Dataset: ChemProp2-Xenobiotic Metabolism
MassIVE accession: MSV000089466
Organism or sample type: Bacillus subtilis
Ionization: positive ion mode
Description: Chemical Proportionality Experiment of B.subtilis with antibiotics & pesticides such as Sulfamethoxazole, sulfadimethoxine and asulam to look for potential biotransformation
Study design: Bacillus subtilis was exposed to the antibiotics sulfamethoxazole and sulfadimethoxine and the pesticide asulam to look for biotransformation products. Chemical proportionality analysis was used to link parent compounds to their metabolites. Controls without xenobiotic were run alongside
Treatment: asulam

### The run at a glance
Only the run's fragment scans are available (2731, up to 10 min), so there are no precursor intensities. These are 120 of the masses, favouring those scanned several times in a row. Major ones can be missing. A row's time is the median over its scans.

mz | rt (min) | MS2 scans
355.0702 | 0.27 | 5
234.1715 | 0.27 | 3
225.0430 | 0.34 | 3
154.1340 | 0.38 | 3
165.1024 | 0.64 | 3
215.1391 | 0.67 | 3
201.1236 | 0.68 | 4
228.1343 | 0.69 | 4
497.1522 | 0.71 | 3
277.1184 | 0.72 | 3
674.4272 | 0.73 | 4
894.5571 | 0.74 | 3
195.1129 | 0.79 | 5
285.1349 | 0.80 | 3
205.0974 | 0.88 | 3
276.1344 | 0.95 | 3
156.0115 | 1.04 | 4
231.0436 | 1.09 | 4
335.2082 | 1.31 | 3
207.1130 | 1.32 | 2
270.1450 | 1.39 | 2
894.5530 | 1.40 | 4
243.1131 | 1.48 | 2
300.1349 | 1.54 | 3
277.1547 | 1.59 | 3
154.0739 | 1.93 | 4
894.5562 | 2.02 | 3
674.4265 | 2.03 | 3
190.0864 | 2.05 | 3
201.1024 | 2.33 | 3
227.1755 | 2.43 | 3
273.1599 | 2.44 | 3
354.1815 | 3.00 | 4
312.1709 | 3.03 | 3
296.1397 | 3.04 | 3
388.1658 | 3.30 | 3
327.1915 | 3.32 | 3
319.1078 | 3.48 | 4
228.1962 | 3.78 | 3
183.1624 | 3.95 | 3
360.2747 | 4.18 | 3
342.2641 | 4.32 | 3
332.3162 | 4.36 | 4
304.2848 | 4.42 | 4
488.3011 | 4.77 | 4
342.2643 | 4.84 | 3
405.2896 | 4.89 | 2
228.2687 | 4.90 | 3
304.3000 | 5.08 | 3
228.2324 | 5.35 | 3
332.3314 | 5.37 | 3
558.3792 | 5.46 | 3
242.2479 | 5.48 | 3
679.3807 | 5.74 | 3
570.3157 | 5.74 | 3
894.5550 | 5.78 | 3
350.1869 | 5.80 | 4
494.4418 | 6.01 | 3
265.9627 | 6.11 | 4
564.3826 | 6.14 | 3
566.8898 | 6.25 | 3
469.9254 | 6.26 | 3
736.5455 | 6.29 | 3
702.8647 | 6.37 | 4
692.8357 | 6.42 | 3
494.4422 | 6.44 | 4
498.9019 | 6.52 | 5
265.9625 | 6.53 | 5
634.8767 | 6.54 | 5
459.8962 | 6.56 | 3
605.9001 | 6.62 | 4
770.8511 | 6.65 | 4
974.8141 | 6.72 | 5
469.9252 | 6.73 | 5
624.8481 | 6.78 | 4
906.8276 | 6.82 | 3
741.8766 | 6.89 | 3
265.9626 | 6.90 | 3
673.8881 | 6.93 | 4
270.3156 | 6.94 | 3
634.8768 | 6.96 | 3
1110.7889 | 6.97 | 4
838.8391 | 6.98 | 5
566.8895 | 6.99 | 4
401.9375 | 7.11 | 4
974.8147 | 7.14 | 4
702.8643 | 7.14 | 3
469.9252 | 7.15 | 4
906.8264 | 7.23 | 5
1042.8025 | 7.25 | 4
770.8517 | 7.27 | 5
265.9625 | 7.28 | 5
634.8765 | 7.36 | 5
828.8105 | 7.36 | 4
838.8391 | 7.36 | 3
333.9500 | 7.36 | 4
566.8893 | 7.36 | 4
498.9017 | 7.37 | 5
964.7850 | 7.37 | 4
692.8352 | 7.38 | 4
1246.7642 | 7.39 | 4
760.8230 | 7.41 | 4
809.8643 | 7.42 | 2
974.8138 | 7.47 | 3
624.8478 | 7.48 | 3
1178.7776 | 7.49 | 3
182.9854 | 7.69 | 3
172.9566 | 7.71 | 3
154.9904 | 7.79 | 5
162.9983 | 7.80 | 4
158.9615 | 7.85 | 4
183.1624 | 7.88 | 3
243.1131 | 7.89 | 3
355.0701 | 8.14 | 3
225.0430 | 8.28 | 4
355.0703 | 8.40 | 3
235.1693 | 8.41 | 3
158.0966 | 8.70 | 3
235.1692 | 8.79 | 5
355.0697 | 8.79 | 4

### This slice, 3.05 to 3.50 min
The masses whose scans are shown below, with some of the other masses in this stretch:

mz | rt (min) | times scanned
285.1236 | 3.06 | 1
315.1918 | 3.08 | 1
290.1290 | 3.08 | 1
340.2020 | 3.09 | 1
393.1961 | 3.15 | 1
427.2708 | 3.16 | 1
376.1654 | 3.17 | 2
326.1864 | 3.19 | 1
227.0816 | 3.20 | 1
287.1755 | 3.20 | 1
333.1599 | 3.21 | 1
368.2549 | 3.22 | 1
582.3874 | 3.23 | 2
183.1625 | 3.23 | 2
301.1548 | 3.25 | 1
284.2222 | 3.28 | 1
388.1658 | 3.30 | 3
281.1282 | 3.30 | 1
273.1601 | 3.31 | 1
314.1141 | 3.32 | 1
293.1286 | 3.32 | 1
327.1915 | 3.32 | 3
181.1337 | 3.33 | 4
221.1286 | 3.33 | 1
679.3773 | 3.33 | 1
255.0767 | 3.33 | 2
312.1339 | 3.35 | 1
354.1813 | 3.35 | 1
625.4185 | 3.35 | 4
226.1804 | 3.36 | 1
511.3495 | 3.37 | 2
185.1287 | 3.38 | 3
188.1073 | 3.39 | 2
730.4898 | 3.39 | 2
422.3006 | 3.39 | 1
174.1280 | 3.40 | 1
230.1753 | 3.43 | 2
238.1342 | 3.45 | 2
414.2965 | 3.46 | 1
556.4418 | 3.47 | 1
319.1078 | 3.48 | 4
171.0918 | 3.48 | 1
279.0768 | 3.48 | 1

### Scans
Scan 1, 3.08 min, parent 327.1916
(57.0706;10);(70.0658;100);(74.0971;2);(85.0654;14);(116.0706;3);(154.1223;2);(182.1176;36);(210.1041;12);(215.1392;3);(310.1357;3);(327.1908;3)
C16H27N2O5+; most likely C16H26N2O5 as [M+H]+. No structure assigned. Confidence 0.98. Likely class: Carboxylic acids and derivatives.
Assigned peaks:
  57.0706 C4H9+
  70.0658 C4H8N+
  85.0654 C5H9O+
  182.1176 C10H16NO2+ loss of C6H11NO3
  210.1041 C15H14O+•
  327.1908 precursor

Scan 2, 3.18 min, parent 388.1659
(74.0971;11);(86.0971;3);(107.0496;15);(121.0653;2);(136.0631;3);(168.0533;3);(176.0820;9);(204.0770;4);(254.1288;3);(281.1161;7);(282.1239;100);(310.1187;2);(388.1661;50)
Best ion formula, uncertain: C23H22N3O3+. Confidence 0.83.
Assigned peaks:
  74.0971 C4H12N+
  107.0496 C7H7O+
  176.0820 C9H10N3O+
  204.0770 C10H10N3O2+ loss of C13H12O
  282.1239 C16H16N3O2+ loss of C7H6O
  388.1661 precursor

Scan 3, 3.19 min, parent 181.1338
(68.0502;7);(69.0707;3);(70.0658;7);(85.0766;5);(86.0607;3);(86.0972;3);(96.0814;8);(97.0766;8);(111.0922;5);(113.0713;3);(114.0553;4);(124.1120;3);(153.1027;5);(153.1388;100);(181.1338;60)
Ion formula C10H17N2O+; adduct and structure open. Confidence 1.00. Likely class: Carboxylic acids and derivatives.
Assigned peaks:
  68.0502 C4H6N+ loss of C6H11NO
  70.0658 C4H8N+ loss of C6H9NO
  85.0766 C4H9N2+ loss of C6H8O
  96.0814 C6H10N+ loss of C4H7NO
  97.0766 C5H9N2+ loss of C5H8O
  111.0922 C6H11N2+ loss of C4H6O
  153.1027 C8H13N2O+ loss of C2H4
  153.1388 C9H17N2+ loss of CO
  181.1338 precursor

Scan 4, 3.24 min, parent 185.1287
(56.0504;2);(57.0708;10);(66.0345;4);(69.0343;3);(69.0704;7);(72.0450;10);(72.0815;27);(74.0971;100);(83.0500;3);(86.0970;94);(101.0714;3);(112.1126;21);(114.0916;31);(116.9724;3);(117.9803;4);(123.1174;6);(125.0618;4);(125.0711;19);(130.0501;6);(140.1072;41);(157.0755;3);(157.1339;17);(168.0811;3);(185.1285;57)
Ion formula C9H17N2O2+; adduct and structure open. Confidence 1.00. Likely class: Carboxylic acids and derivatives.
Assigned peaks:
  57.0708 C4H9+ loss of C5H8N2O2
  69.0704 C5H9+ loss of C4H8N2O2
  72.0450 C3H6NO+ loss of C6H11NO
  72.0815 C4H10N+ loss of C5H7NO2
  74.0971 C4H12N+ loss of C5H5NO2
  86.0970 C5H12N+ loss of C4H5NO2
  112.1126 C7H14N+ loss of C2H3NO2
  114.0916 C6H12NO+ loss of C3H5NO
  125.0711 C6H9N2O+ loss of C3H8O
  140.1072 C8H14NO+ loss of CH3NO
  157.1339 C8H17N2O+ loss of CO
  185.1285 precursor
Possible structures for C9H16N2O2 [M+H]+ (probability):
  3-methyl-6-(2-methylpropyl)piperazine-2,5-dione, CC(C)CC1NC(=O)C(C)NC1=O 16%
  3-[(2S)-Butan-2-yl]-6-methylpiperazine-2,5-dione, CCC(C)C1NC(=O)C(C)NC1=O 8%
  none of these 76%

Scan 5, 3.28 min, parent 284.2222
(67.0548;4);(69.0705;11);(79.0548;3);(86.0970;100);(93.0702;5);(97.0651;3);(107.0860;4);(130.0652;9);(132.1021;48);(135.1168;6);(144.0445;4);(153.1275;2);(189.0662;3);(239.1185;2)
C16H30NO3+; most likely C16H29NO3 as [M+H]+. No structure assigned. Confidence 0.71. Likely class: Carboxylic acids and derivatives.
Assigned peaks:
  69.0705 C5H9+
  86.0970 C5H12N+ loss of C11H18O3
  93.0702 C7H9+ loss of C9H21NO3
  130.0652 C9H8N+
  132.1021 C6H14NO2+ loss of C10H16O
  135.1168 C10H15+ loss of C6H15NO3

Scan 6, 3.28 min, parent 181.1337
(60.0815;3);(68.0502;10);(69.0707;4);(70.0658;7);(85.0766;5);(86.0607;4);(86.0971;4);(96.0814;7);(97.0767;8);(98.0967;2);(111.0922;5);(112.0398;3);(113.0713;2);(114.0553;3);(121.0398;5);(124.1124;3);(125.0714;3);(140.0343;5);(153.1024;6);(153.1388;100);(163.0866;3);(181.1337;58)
Ion formula C10H17N2O+; adduct and structure open. Confidence 1.00. Likely class: Carboxylic acids and derivatives.
Assigned peaks:
  68.0502 C4H6N+ loss of C6H11NO
  70.0658 C4H8N+ loss of C6H9NO
  85.0766 C4H9N2+ loss of C6H8O
  96.0814 C6H10N+ loss of C4H7NO
  97.0767 C5H9N2+ loss of C5H8O
  111.0922 C6H11N2+ loss of C4H6O
  153.1024 C8H13N2O+ loss of C2H4
  153.1388 C9H17N2+ loss of CO
  181.1337 precursor

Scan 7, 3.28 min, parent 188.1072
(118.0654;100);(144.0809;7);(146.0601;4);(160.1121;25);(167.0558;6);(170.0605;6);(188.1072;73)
Ion formula C12H14NO+; adduct and structure open. Possibly formed in the source. Confidence 1.00.
Assigned peaks:
  118.0654 C8H8N+ loss of C4H6O
  144.0809 C10H10N+ loss of C2H4O
  160.1121 C11H14N+ loss of CO
  188.1072 precursor

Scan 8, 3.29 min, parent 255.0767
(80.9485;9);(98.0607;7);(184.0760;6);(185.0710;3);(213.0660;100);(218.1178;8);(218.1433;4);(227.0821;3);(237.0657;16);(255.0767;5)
C14H11N2O3+; most likely C14H10N2O3 as [M+H]+. No structure assigned. Confidence 0.85.
Assigned peaks:
  184.0760 C12H10NO+ loss of C2HNO2
  213.0660 C12H9N2O2+ loss of C2H2O
  237.0657 C14H9N2O2+ loss of H2O
  255.0767 precursor
Possible structures for C14H10N2O3 [M+H]+ (probability):
  N-Acetylquestiomycin A, CC(=O)Nc1cc2nc3ccccc3oc-2cc1=O 20%
  3-acetyl-4-(1H-indol-3-yl)pyrrole-2,5-dione, CC(=O)C1=C(c2c[nH]c3ccccc23)C(=O)NC1=O 3%
  Sphecoline F, COc1ccc2c(c1)C1=CC(=O)N=C(C(C)=O)C1=N2 3%
  none of these 74%

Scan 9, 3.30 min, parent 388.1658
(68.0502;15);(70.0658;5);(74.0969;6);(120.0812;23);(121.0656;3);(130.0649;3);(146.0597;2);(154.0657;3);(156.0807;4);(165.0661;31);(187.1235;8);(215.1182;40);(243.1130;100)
C23H22N3O3+; most likely C23H21N3O3 as [M+H]+. No structure assigned. Confidence 0.81.
Assigned peaks:
  68.0502 C4H6N+
  70.0658 C4H8N+
  74.0969 C4H12N+
  120.0812 C8H10N+
  156.0807 C11H10N+
  165.0661 C8H9N2O2+
  187.1235 C12H15N2+
  215.1182 C13H15N2O+ loss of C10H7NO2
  243.1130 C14H15N2O2+ loss of C9H7NO

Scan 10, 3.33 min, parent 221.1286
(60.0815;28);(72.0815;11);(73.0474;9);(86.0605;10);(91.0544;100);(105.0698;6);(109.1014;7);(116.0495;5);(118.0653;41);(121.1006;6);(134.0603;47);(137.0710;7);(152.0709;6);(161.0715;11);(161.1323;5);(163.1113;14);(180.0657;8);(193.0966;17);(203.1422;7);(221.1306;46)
C12H17N2O2+; most likely C12H16N2O2 as [M+H]+. No structure assigned. Confidence 0.79.
Assigned peaks:
  60.0815 C3H10N+ loss of C9H7NO2
  72.0815 C4H10N+ loss of C8H7NO2
  86.0605 C4H8NO+ loss of C8H9NO
  91.0544 C7H7+ loss of C5H10N2O2
  105.0698 C8H9+ loss of C4H8N2O2
  109.1014 C8H13+ loss of C4H4N2O2
  116.0495 C8H6N+ loss of C4H11NO2
  118.0653 C8H8N+ loss of C4H9NO2
  121.1006 C9H13+ loss of C3H4N2O2
  134.0603 C8H8NO+ loss of C4H9NO
  137.0710 C7H9N2O+ loss of C5H8O
  152.0709 C8H10NO2+ loss of C4H7N
  161.0715 C9H9N2O+ loss of C3H8O
  163.1113 C11H15O+ loss of CH2N2O
  221.1306 precursor

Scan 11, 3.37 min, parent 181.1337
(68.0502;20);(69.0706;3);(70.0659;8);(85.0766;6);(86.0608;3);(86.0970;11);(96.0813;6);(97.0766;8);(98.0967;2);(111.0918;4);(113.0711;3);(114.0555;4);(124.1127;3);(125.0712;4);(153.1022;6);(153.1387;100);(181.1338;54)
Ion formula C10H17N2O+; adduct and structure open. Confidence 1.00. Likely class: Carboxylic acids and derivatives.
Assigned peaks:
  68.0502 C4H6N+ loss of C6H11NO
  70.0659 C4H8N+ loss of C6H9NO
  85.0766 C4H9N2+ loss of C6H8O
  86.0970 C5H12N+ loss of C5H5NO
  96.0813 C6H10N+ loss of C4H7NO
  97.0766 C5H9N2+ loss of C5H8O
  111.0918 C6H11N2+ loss of C4H6O
  153.1022 C8H13N2O+ loss of C2H4
  153.1387 C9H17N2+ loss of CO
  181.1338 precursor

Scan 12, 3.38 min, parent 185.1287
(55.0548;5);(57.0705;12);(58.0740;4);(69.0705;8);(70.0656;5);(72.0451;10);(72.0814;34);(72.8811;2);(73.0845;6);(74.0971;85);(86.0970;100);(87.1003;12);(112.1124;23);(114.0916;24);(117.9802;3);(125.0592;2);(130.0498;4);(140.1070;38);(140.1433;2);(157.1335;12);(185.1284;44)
Ion formula C9H17N2O2+; adduct and structure open. Confidence 1.00. Likely class: Carboxylic acids and derivatives.
Assigned peaks:
  55.0548 C4H7+ loss of C5H10N2O2
  57.0705 C4H9+ loss of C5H8N2O2
  69.0705 C5H9+ loss of C4H8N2O2
  70.0656 C4H8N+ loss of C5H9NO2
  72.0451 C3H6NO+ loss of C6H11NO
  72.0814 C4H10N+ loss of C5H7NO2
  74.0971 C4H12N+ loss of C5H5NO2
  86.0970 C5H12N+ loss of C4H5NO2
  112.1124 C7H14N+ loss of C2H3NO2
  114.0916 C6H12NO+ loss of C3H5NO
  140.1070 C8H14NO+ loss of CH3NO
  157.1335 C8H17N2O+ loss of CO
  185.1284 precursor

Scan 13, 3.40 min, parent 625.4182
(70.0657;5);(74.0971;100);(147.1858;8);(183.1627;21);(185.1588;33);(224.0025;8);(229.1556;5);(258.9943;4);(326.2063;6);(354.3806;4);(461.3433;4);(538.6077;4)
Fragments with one fitting formula: 74.0971 C4H12N+, 70.0657 C4H8N+.

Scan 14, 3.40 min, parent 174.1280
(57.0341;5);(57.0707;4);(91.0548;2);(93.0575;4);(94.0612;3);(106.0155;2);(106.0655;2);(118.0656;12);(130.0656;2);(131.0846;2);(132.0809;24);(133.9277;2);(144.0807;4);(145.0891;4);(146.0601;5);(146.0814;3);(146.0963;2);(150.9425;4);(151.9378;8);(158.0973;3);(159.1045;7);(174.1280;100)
C12H16N+; most likely C12H15N as [M+H]+. No structure assigned. Confidence 0.91.
Assigned peaks:
  57.0707 C4H9+ loss of C8H7N
  91.0548 C7H7+ loss of C5H9N
  93.0575 C6H7N+•
  106.0655 C7H8N+ loss of C5H8
  118.0656 C8H8N+ loss of C4H8
  130.0656 C9H8N+ loss of C3H8
  132.0809 C9H10N+ loss of C3H6
  144.0807 C10H10N+ loss of C2H6
  145.0891 C10H11N+•
  146.0963 C10H12N+ loss of C2H4
  158.0973 C11H12N+ loss of CH4
  159.1045 C11H13N+•
  174.1280 precursor
Possible structures for C12H15N [M+H]+ (probability):
  2,2,4-Trimethyl-1,2-dihydroquinoline, CC1=CC(C)(C)Nc2ccccc21 39%
  2,3-dimethyl-2,3-dihydro-1H-1-benzazepine, CC1C=Cc2ccccc2NC1C 4%
  none of these 57%

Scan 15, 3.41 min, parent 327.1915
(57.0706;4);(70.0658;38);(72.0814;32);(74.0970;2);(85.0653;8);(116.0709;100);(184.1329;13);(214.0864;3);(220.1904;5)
C16H27N2O5+; most likely C16H26N2O5 as [M+H]+. No structure assigned. Confidence 0.99. Likely class: Carboxylic acids and derivatives.
Assigned peaks:
  57.0706 C4H9+
  70.0658 C4H8N+
  72.0814 C4H10N+
  85.0653 C5H9O+
  116.0709 C5H10NO2+
  184.1329 C10H18NO2+ loss of C6H9NO3
Possible structures for C16H26N2O5 [M+H]+ (probability):
  CC(C)CC(=O)C(=O)NC(C(=O)N1CCCC1C(=O)O)C(C)C (in silico) 7%
  CCC(C)C(=O)C(=O)NC(C(=O)N1CCCC1C(=O)O)C(C)C (in silico) 5%
  none of these 88%

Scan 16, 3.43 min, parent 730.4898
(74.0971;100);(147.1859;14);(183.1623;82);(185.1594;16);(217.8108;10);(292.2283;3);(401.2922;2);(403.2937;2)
Fragments with one fitting formula: 74.0971 C4H12N+. Formula candidates: C42H68NO9+, score 0.44.

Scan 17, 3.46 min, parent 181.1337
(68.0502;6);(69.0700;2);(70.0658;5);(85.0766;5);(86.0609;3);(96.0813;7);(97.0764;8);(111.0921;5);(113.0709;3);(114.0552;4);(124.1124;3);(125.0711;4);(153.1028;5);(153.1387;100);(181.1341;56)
Ion formula C10H17N2O+; adduct and structure open. Confidence 1.00.
Assigned peaks:
  68.0502 C4H6N+ loss of C6H11NO
  70.0658 C4H8N+ loss of C6H9NO
  85.0766 C4H9N2+ loss of C6H8O
  96.0813 C6H10N+ loss of C4H7NO
  97.0764 C5H9N2+ loss of C5H8O
  111.0921 C6H11N2+ loss of C4H6O
  153.1028 C8H13N2O+ loss of C2H4
  153.1387 C9H17N2+ loss of CO
  181.1341 precursor

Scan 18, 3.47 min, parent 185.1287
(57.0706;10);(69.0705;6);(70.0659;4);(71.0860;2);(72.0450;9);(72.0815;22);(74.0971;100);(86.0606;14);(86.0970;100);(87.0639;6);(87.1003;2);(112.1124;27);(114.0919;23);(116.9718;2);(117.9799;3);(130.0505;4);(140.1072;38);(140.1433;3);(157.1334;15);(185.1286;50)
Ion formula C9H17N2O2+; adduct and structure open. Confidence 1.00. Likely class: Carboxylic acids and derivatives.
Assigned peaks:
  57.0706 C4H9+ loss of C5H8N2O2
  69.0705 C5H9+ loss of C4H8N2O2
  72.0450 C3H6NO+ loss of C6H11NO
  72.0815 C4H10N+ loss of C5H7NO2
  74.0971 C4H12N+ loss of C5H5NO2
  86.0606 C4H8NO+ loss of C5H9NO
  86.0970 C5H12N+ loss of C4H5NO2
  112.1124 C7H14N+ loss of C2H3NO2
  114.0919 C6H12NO+ loss of C3H5NO
  140.1072 C8H14NO+ loss of CH3NO
  157.1334 C8H17N2O+ loss of CO
  185.1286 precursor
Possible structures for C9H16N2O2 [M+H]+ (probability):
  3-methyl-6-(2-methylpropyl)piperazine-2,5-dione, CC(C)CC1NC(=O)C(C)NC1=O 16%
  3-[(2S)-Butan-2-yl]-6-methylpiperazine-2,5-dione, CCC(C)C1NC(=O)C(C)NC1=O 8%
  none of these 76%

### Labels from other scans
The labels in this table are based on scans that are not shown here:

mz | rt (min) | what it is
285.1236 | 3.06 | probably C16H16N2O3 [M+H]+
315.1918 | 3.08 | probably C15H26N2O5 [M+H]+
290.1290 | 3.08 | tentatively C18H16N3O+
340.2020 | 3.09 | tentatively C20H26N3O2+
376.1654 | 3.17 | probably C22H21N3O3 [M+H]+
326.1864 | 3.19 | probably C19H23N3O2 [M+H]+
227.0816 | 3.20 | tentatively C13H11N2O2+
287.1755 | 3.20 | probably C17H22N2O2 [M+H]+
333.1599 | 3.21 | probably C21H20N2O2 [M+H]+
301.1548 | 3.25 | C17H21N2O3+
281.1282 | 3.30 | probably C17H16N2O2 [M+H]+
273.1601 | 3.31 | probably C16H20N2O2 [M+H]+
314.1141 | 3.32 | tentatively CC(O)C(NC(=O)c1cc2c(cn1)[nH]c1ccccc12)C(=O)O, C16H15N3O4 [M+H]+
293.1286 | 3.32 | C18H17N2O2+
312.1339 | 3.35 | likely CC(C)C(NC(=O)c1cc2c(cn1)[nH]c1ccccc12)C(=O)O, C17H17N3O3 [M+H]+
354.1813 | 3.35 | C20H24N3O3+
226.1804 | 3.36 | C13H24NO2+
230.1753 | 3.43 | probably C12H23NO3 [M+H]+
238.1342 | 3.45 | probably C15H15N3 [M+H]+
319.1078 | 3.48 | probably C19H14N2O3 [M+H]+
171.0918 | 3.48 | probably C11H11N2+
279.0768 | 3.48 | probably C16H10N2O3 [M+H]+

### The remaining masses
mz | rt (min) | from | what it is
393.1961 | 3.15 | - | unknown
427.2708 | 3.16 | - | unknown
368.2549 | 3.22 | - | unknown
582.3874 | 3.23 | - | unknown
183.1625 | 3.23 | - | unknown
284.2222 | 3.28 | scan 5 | probably C16H29NO3 [M+H]+
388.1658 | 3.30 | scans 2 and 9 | probably C23H21N3O3 [M+H]+
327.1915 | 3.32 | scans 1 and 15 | probably C16H26N2O5 [M+H]+
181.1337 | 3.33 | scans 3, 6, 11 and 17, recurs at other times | C10H17N2O+ (perhaps background, or a peak's tail)
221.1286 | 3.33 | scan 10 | probably C12H16N2O2 [M+H]+
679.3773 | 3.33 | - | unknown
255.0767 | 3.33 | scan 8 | probably C14H10N2O3 [M+H]+
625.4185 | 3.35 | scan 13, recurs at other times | unknown (perhaps background, or a peak's tail)
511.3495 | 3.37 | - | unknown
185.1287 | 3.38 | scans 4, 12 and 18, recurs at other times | C9H17N2O2+ (perhaps background, or a peak's tail)
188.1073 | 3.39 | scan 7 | C12H14NO+
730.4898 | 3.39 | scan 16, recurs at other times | unknown (perhaps background, or a peak's tail)
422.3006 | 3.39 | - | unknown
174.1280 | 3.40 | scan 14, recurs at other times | probably C12H15N [M+H]+ (perhaps background, or a peak's tail)
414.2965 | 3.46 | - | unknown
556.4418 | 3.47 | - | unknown